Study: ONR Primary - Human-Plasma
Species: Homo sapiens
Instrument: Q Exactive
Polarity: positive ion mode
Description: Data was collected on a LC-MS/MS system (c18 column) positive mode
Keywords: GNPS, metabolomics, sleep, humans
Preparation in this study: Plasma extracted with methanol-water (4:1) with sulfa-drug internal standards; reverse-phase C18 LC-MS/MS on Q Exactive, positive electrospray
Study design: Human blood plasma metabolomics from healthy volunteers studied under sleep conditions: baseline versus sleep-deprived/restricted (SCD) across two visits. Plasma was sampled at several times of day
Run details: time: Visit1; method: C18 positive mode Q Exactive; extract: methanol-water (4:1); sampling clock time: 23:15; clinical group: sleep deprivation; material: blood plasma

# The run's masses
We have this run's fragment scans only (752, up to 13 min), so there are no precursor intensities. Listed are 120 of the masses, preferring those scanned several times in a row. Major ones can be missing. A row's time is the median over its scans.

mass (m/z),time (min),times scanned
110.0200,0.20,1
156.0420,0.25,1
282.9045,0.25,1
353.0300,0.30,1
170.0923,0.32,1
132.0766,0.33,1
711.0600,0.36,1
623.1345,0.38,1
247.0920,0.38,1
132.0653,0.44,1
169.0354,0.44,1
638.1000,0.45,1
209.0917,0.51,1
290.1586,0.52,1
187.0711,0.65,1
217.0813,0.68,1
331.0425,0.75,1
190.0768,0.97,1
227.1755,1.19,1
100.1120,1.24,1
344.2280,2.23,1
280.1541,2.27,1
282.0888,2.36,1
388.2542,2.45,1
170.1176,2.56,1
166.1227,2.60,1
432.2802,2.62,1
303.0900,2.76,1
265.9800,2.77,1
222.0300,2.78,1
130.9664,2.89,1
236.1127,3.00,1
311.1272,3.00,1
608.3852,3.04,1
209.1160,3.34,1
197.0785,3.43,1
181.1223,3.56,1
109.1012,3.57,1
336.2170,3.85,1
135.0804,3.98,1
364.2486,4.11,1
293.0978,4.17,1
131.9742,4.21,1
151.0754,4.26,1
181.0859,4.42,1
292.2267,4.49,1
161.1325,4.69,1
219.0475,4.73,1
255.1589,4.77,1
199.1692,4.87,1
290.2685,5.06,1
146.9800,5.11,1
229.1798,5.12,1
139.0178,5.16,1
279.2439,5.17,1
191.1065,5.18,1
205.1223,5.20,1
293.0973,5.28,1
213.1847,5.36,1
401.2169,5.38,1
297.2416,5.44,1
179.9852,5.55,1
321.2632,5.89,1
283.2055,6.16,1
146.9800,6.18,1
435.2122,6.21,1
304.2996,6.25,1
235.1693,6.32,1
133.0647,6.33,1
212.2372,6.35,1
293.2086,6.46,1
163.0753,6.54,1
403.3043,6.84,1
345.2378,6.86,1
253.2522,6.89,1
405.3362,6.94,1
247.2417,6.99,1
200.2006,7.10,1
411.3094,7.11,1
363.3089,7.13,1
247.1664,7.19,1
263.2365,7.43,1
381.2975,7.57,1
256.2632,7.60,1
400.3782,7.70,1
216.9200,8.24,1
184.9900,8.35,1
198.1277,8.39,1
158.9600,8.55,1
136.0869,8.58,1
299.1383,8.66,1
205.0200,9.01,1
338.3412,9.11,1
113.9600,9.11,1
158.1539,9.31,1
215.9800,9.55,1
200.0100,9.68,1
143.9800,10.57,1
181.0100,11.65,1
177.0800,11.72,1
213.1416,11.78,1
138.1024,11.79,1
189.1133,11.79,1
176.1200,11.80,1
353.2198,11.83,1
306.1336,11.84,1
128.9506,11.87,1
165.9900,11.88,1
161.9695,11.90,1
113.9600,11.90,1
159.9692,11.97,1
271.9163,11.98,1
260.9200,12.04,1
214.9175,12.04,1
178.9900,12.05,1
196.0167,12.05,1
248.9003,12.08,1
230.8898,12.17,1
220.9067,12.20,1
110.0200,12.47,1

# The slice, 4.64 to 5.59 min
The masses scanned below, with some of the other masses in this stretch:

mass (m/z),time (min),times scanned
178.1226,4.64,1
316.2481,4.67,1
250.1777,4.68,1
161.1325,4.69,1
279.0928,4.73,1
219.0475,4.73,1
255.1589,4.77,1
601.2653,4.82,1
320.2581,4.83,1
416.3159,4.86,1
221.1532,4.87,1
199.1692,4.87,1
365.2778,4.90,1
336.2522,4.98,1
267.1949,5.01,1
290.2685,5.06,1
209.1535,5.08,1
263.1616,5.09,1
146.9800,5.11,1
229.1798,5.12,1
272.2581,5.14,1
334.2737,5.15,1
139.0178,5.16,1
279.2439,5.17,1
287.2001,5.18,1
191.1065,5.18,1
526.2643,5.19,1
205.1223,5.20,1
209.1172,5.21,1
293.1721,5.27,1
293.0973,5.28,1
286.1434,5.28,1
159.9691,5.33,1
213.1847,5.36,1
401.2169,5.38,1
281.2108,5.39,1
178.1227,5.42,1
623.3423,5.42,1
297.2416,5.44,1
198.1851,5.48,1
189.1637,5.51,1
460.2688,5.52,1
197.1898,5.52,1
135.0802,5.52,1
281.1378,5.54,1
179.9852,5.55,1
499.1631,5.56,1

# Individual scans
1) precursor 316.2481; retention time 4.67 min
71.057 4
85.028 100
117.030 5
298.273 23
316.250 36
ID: Composition C17H34NO4+; not identified further. (p = 1.00). Class: Fatty Acyls.
Peak assignments:
- m/z 85.028 C4H5O2+
- m/z 316.250 C17H34NO4+ precursor

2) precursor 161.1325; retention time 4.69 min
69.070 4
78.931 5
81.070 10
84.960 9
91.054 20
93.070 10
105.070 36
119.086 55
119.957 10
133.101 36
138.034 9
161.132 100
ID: Composition C12H17+; not identified further. (p = 1.00).
Peak assignments:
- m/z 69.070 C5H9+ (C7H8 lost)
- m/z 81.070 C6H9+ (C6H8 lost)
- m/z 91.054 C7H7+ (C5H10 lost)
- m/z 93.070 C7H9+ (C5H8 lost)
- m/z 105.070 C8H9+ (C4H8 lost)
- m/z 119.086 C9H11+ (C3H6 lost)
- m/z 133.101 C10H13+ (C2H4 lost)
- m/z 161.132 C12H17+ precursor

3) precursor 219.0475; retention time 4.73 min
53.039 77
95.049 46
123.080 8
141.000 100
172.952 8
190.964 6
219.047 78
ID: Best structure, with high confidence: Diphenylsulfone, O=S(=O)(c1ccccc1)c1ccccc1 (C12H10O2S, [M+H]+). (p = 0.97). Class: Benzene and substituted derivatives.
Peak assignments:
- m/z 53.039 C4H5+ (C8H6O2S lost)
- m/z 95.049 C6H7O+ (C6H4OS lost)
- m/z 141.000 C6H5O2S+ (C6H6 lost)
- m/z 219.047 C12H11O2S+ precursor
Possible structures for C12H10O2S [M+H]+ (probability):
- Diphenylsulfone, O=S(=O)(c1ccccc1)c1ccccc1, p=0.97
- not listed, p=0.03

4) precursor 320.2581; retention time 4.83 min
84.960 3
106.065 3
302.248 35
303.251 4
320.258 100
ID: Composition C20H34NO2+; not identified further. (p = 0.99).
Peak assignments:
- m/z 106.065 C7H8N+
- m/z 302.248 C20H32NO+ (H2O lost)
- m/z 320.258 C20H34NO2+ precursor
Possible structures for C20H33NO2 [M+H]+ (probability):
- CC(O)C1CCC2C3CCC4NC(=O)CCC4(C)C3CCC12C, p=0.10
- not listed, p=0.90

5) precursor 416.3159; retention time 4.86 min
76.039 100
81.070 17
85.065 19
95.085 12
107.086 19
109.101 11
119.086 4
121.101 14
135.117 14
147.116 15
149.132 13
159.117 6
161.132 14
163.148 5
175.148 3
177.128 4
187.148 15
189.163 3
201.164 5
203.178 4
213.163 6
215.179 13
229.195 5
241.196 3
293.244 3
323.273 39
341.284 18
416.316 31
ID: Composition C26H42NO3+; not identified further. (p = 1.00). Class: Steroids and steroid derivatives.
Peak assignments:
- m/z 76.039 C2H6NO2+
- m/z 81.070 C6H9+
- m/z 85.065 C5H9O+
- m/z 95.085 C7H11+
- m/z 107.086 C8H11+
- m/z 109.101 C8H13+
- m/z 121.101 C9H13+
- m/z 135.117 C10H15+
- m/z 147.116 C11H15+
- m/z 149.132 C11H17+
- m/z 159.117 C12H15+
- m/z 161.132 C12H17+
- m/z 163.148 C12H19+
- m/z 187.148 C14H19+
- m/z 201.164 C15H21+
- m/z 203.178 C15H23+
- m/z 213.163 C16H21+
- m/z 215.179 C16H23+
- m/z 229.195 C17H25+ (C9H17NO3 lost)
- m/z 323.273 C24H35+ (C2H7NO3 lost)
- m/z 341.284 C24H37O+ (C2H5NO2 lost)
- m/z 416.316 C26H42NO3+ precursor

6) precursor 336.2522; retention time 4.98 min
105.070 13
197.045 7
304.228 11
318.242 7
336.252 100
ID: Composition C20H34NO3+; not identified further. (p = 0.93).
Peak assignments:
- m/z 105.070 C8H9+
- m/z 304.228 C19H30NO2+ (CH4O lost)
- m/z 318.242 C20H32NO2+ (H2O lost)
- m/z 336.252 C20H34NO3+ precursor

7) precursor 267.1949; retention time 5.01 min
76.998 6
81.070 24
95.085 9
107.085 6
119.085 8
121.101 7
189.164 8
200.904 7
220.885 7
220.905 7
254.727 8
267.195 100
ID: Best ion formula, uncertain: C16H27O3+. (p = 0.87).
Peak assignments:
- m/z 81.070 C6H9+ (C10H18O3 lost)
- m/z 95.085 C7H11+ (C9H16O3 lost)
- m/z 107.085 C8H11+ (C8H16O3 lost)
- m/z 119.085 C9H11+ (C7H16O3 lost)
- m/z 121.101 C9H13+ (C7H14O3 lost)
- m/z 189.164 C14H21+ (C2H6O3 lost)
- m/z 267.195 C16H27O3+ precursor
Possible structures for C16H26O3 [M+H]+ (probability):
- C=C1C2CC(C)(C)CCC2(C(=O)OC)CCC1(C)O, p=0.09
- CC(=O)OC1C=C2C(O)CC(C(C)C)C2(C)CCC1, p=0.04
- not listed, p=0.87

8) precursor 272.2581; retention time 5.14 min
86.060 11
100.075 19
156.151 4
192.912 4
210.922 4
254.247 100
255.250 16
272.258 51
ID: Ion C16H34NO2+, likely [M+H]+ of C16H33NO2; structure open. (p = 0.81).
Peak assignments:
- m/z 86.060 C4H8NO+ (C12H26O lost)
- m/z 100.075 C5H10NO+ (C11H24O lost)
- m/z 254.247 C16H32NO+ (H2O lost)
- m/z 272.258 C16H34NO2+ precursor
Possible structures for C16H33NO2 [M+H]+ (probability):
- CCCCCCCCCCCCN1CCOC(O)C1 (in silico), p=0.11
- not listed, p=0.89

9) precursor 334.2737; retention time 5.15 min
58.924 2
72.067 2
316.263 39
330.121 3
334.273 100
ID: Composition C21H36NO2+; not identified further. (p = 0.97).
Peak assignments:
- m/z 316.263 C21H34NO+ (H2O lost)
- m/z 334.273 C21H36NO2+ precursor
Possible structures for C21H35NO2 [M+H]+ (probability):
- Preubetain H, CC(O)CCCCCCCC1CC(O)C(Cc2ccccc2)N1C, p=0.07
- CC(O)C1CCC2C3CCC4N(C)C(=O)CCC4(C)C3CCC12C, p=0.05
- Preubetain I, CCC(O)CCCCCCC1CC(O)C(Cc2ccccc2)N1C, p=0.04
- not listed, p=0.84

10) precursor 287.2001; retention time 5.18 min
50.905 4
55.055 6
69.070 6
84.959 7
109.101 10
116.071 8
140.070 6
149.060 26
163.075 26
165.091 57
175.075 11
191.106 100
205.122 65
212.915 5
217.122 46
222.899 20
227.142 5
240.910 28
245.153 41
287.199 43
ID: Composition C19H27O2+; not identified further. (p = 0.99).
Peak assignments:
- m/z 55.055 C4H7+
- m/z 69.070 C5H9+
- m/z 109.101 C8H13+ (C11H14O2 lost)
- m/z 149.060 C9H9O2+ (C10H18 lost)
- m/z 163.075 C10H11O2+ (C9H16 lost)
- m/z 165.091 C10H13O2+ (C9H14 lost)
- m/z 175.075 C11H11O2+ (C8H16 lost)
- m/z 191.106 C12H15O2+ (C7H12 lost)
- m/z 205.122 C13H17O2+ (C6H10 lost)
- m/z 217.122 C14H17O2+ (C5H10 lost)
- m/z 227.142 C16H19O+ (C3H8O lost)
- m/z 245.153 C16H21O2+ (C3H6 lost)
- m/z 287.199 C19H27O2+ precursor

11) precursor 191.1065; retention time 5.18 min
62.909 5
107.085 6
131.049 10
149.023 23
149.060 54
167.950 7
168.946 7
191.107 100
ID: Composition C12H15O2+; not identified further. (p = 1.00).
Peak assignments:
- m/z 107.085 C8H11+ (C4H4O2 lost)
- m/z 131.049 C9H7O+ (C3H8O lost)
- m/z 149.060 C9H9O2+ (C3H6 lost)
- m/z 191.107 C12H15O2+ precursor
Possible structures for C12H14O2 [M+H]+ (probability):
- Propyl cinnamate, CCCOC(=O)C=Cc1ccccc1, p=0.45
- Isopropyl cinnamate, CC(C)OC(=O)C=Cc1ccccc1, p=0.20
- not listed, p=0.35

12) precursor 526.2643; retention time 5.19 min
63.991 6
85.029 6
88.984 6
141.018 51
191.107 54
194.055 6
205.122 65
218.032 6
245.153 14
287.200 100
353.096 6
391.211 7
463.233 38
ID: Ion C26H40NO10+, likely [M+NH4]+ of C26H36O10; structure open. (p = 0.93).
Peak assignments:
- m/z 85.029 C4H5O2+
- m/z 141.018 C6H5O4+
- m/z 191.107 C12H15O2+
- m/z 205.122 C13H17O2+
- m/z 245.153 C16H21O2+
- m/z 287.200 C19H27O2+
- m/z 391.211 C22H31O6+ (C4H9NO4 lost)
- m/z 463.233 C25H35O8+ (CH5NO2 lost)

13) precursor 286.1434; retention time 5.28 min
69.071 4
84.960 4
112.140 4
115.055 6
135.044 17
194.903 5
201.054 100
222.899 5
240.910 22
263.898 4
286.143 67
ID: Composition C17H20NO3+; not identified further. (p = 0.99). Class: Benzodioxoles.
Peak assignments:
- m/z 115.055 C9H7+ (C8H13NO3 lost)
- m/z 135.044 C8H7O2+ (C9H13NO lost)
- m/z 201.054 C12H9O3+ (C5H11N lost)
- m/z 286.143 C17H20NO3+ precursor

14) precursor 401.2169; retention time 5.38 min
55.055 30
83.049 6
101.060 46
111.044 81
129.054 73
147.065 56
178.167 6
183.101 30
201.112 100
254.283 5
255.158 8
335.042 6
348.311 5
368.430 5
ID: Composition C20H33O8+; not identified further. (p = 1.00). Class: Carboxylic acids and derivatives.
Peak assignments:
- m/z 55.055 C4H7+
- m/z 83.049 C5H7O+
- m/z 101.060 C5H9O2+
- m/z 111.044 C6H7O2+
- m/z 129.054 C6H9O3+
- m/z 147.065 C6H11O4+
- m/z 183.101 C10H15O3+
- m/z 201.112 C10H17O4+
- m/z 255.158 C14H23O4+ (C6H10O4 lost)

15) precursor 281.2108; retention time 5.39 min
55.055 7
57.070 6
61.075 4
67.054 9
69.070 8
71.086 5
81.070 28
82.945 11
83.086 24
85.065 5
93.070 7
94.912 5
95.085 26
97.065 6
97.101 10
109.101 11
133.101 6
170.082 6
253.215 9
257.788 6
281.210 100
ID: Composition C17H29O3+; not identified further. (p = 0.99).
Peak assignments:
- m/z 55.055 C4H7+
- m/z 57.070 C4H9+
- m/z 67.054 C5H7+
- m/z 69.070 C5H9+
- m/z 71.086 C5H11+
- m/z 81.070 C6H9+
- m/z 83.086 C6H11+ (C11H18O3 lost)
- m/z 85.065 C5H9O+ (C12H20O2 lost)
- m/z 93.070 C7H9+ (C10H20O3 lost)
- m/z 95.085 C7H11+ (C10H18O3 lost)
- m/z 97.065 C6H9O+ (C11H20O2 lost)
- m/z 97.101 C7H13+ (C10H16O3 lost)
- m/z 109.101 C8H13+ (C9H16O3 lost)
- m/z 133.101 C10H13+ (C7H16O3 lost)
- m/z 253.215 C16H29O2+ (CO lost)
- m/z 281.210 C17H29O3+ precursor

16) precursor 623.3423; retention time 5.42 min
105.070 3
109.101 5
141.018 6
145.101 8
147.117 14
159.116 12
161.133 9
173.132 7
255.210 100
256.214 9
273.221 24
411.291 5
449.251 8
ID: Ion C33H51O11+, likely [M+H]+ of C33H50O11; structure open. (p = 0.95). Class: Steroids and steroid derivatives.
Peak assignments:
- m/z 109.101 C8H13+
- m/z 141.018 C6H5O4+
- m/z 145.101 C11H13+
- m/z 147.117 C11H15+
- m/z 159.116 C12H15+
- m/z 161.133 C12H17+
- m/z 173.132 C13H17+
- m/z 255.210 C19H27+
- m/z 273.221 C19H29O+
- m/z 449.251 C25H37O7+ (C8H14O4 lost)
Possible structures for C33H50O11 [M+H]+ (probability):
- CC1C2C(CC3C4CCC5CC(OC6OC(C(=O)O)C(O)C(O)C6O)CCC5(C)C4CCC32C)OC12CCC(C(=O)O)CO2 (in silico), p=0.14
- not listed, p=0.86

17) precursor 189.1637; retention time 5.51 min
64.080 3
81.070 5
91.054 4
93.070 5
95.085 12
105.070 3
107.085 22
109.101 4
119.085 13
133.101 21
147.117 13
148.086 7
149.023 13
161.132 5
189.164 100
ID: Composition C14H21+; not identified further. (p = 1.00).
Peak assignments:
- m/z 81.070 C6H9+ (C8H12 lost)
- m/z 91.054 C7H7+ (C7H14 lost)
- m/z 93.070 C7H9+ (C7H12 lost)
- m/z 95.085 C7H11+ (C7H10 lost)
- m/z 105.070 C8H9+ (C6H12 lost)
- m/z 107.085 C8H11+ (C6H10 lost)
- m/z 109.101 C8H13+ (C6H8 lost)
- m/z 119.085 C9H11+ (C5H10 lost)
- m/z 133.101 C10H13+ (C4H8 lost)
- m/z 147.117 C11H15+ (C3H6 lost)
- m/z 161.132 C12H17+ (C2H4 lost)
- m/z 189.164 C14H21+ precursor

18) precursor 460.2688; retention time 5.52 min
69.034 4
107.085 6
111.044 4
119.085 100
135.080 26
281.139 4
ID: Candidate ion formulas, none certain: C26H38NO6+, score 0.89. Under C26H38NO6+: peaks explained: 135.080 C9H11O+, 119.085 C9H11+, 107.085 C8H11+. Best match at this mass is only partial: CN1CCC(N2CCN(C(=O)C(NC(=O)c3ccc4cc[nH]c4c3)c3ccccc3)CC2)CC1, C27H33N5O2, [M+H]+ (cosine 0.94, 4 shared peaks).

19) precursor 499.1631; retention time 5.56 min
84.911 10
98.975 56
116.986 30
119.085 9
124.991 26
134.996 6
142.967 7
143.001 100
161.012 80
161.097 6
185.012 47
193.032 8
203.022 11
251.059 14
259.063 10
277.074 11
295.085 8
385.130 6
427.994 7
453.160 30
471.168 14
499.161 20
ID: Losses from the precursor: CO to 471.168. Small ions: 119.085 C9H11+. Formula: undetermined. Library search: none.

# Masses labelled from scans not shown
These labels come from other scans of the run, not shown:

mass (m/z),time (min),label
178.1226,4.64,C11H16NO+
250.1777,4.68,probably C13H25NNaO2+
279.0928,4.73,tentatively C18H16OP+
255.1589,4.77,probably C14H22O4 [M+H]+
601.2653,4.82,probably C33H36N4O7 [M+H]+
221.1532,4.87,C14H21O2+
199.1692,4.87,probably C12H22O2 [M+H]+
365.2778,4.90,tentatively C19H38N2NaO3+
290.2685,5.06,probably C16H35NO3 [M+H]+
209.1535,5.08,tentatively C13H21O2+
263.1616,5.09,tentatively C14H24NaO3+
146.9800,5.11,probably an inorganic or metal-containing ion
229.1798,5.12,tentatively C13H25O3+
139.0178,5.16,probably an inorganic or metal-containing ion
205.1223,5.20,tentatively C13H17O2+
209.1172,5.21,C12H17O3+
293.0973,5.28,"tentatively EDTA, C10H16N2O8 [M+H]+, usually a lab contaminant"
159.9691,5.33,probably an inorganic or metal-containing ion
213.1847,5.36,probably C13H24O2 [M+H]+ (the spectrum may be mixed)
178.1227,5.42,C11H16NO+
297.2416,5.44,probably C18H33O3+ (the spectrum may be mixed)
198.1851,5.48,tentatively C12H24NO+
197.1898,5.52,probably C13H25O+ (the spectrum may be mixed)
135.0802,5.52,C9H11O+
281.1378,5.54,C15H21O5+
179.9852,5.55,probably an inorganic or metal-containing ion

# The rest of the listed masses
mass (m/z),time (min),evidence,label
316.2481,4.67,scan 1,C17H34NO4+
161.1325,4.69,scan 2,C12H17+
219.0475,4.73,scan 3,"Diphenylsulfone, C12H10O2S [M+H]+, usually a lab contaminant"
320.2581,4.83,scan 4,C20H34NO2+
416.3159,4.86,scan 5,C26H42NO3+
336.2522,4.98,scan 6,C20H34NO3+
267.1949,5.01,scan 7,tentatively C16H27O3+
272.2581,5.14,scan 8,probably C16H33NO2 [M+H]+
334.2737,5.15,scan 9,C21H36NO2+
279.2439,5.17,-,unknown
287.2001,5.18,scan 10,C19H27O2+
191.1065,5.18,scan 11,C12H15O2+
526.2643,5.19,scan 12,probably C26H36O10 [M+NH4]+
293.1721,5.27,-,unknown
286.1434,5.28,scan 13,C17H20NO3+
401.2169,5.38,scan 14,C20H33O8+
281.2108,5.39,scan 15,C17H29O3+
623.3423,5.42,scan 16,probably C33H50O11 [M+H]+
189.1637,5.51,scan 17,C14H21+
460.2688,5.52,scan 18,unknown
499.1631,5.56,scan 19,unknown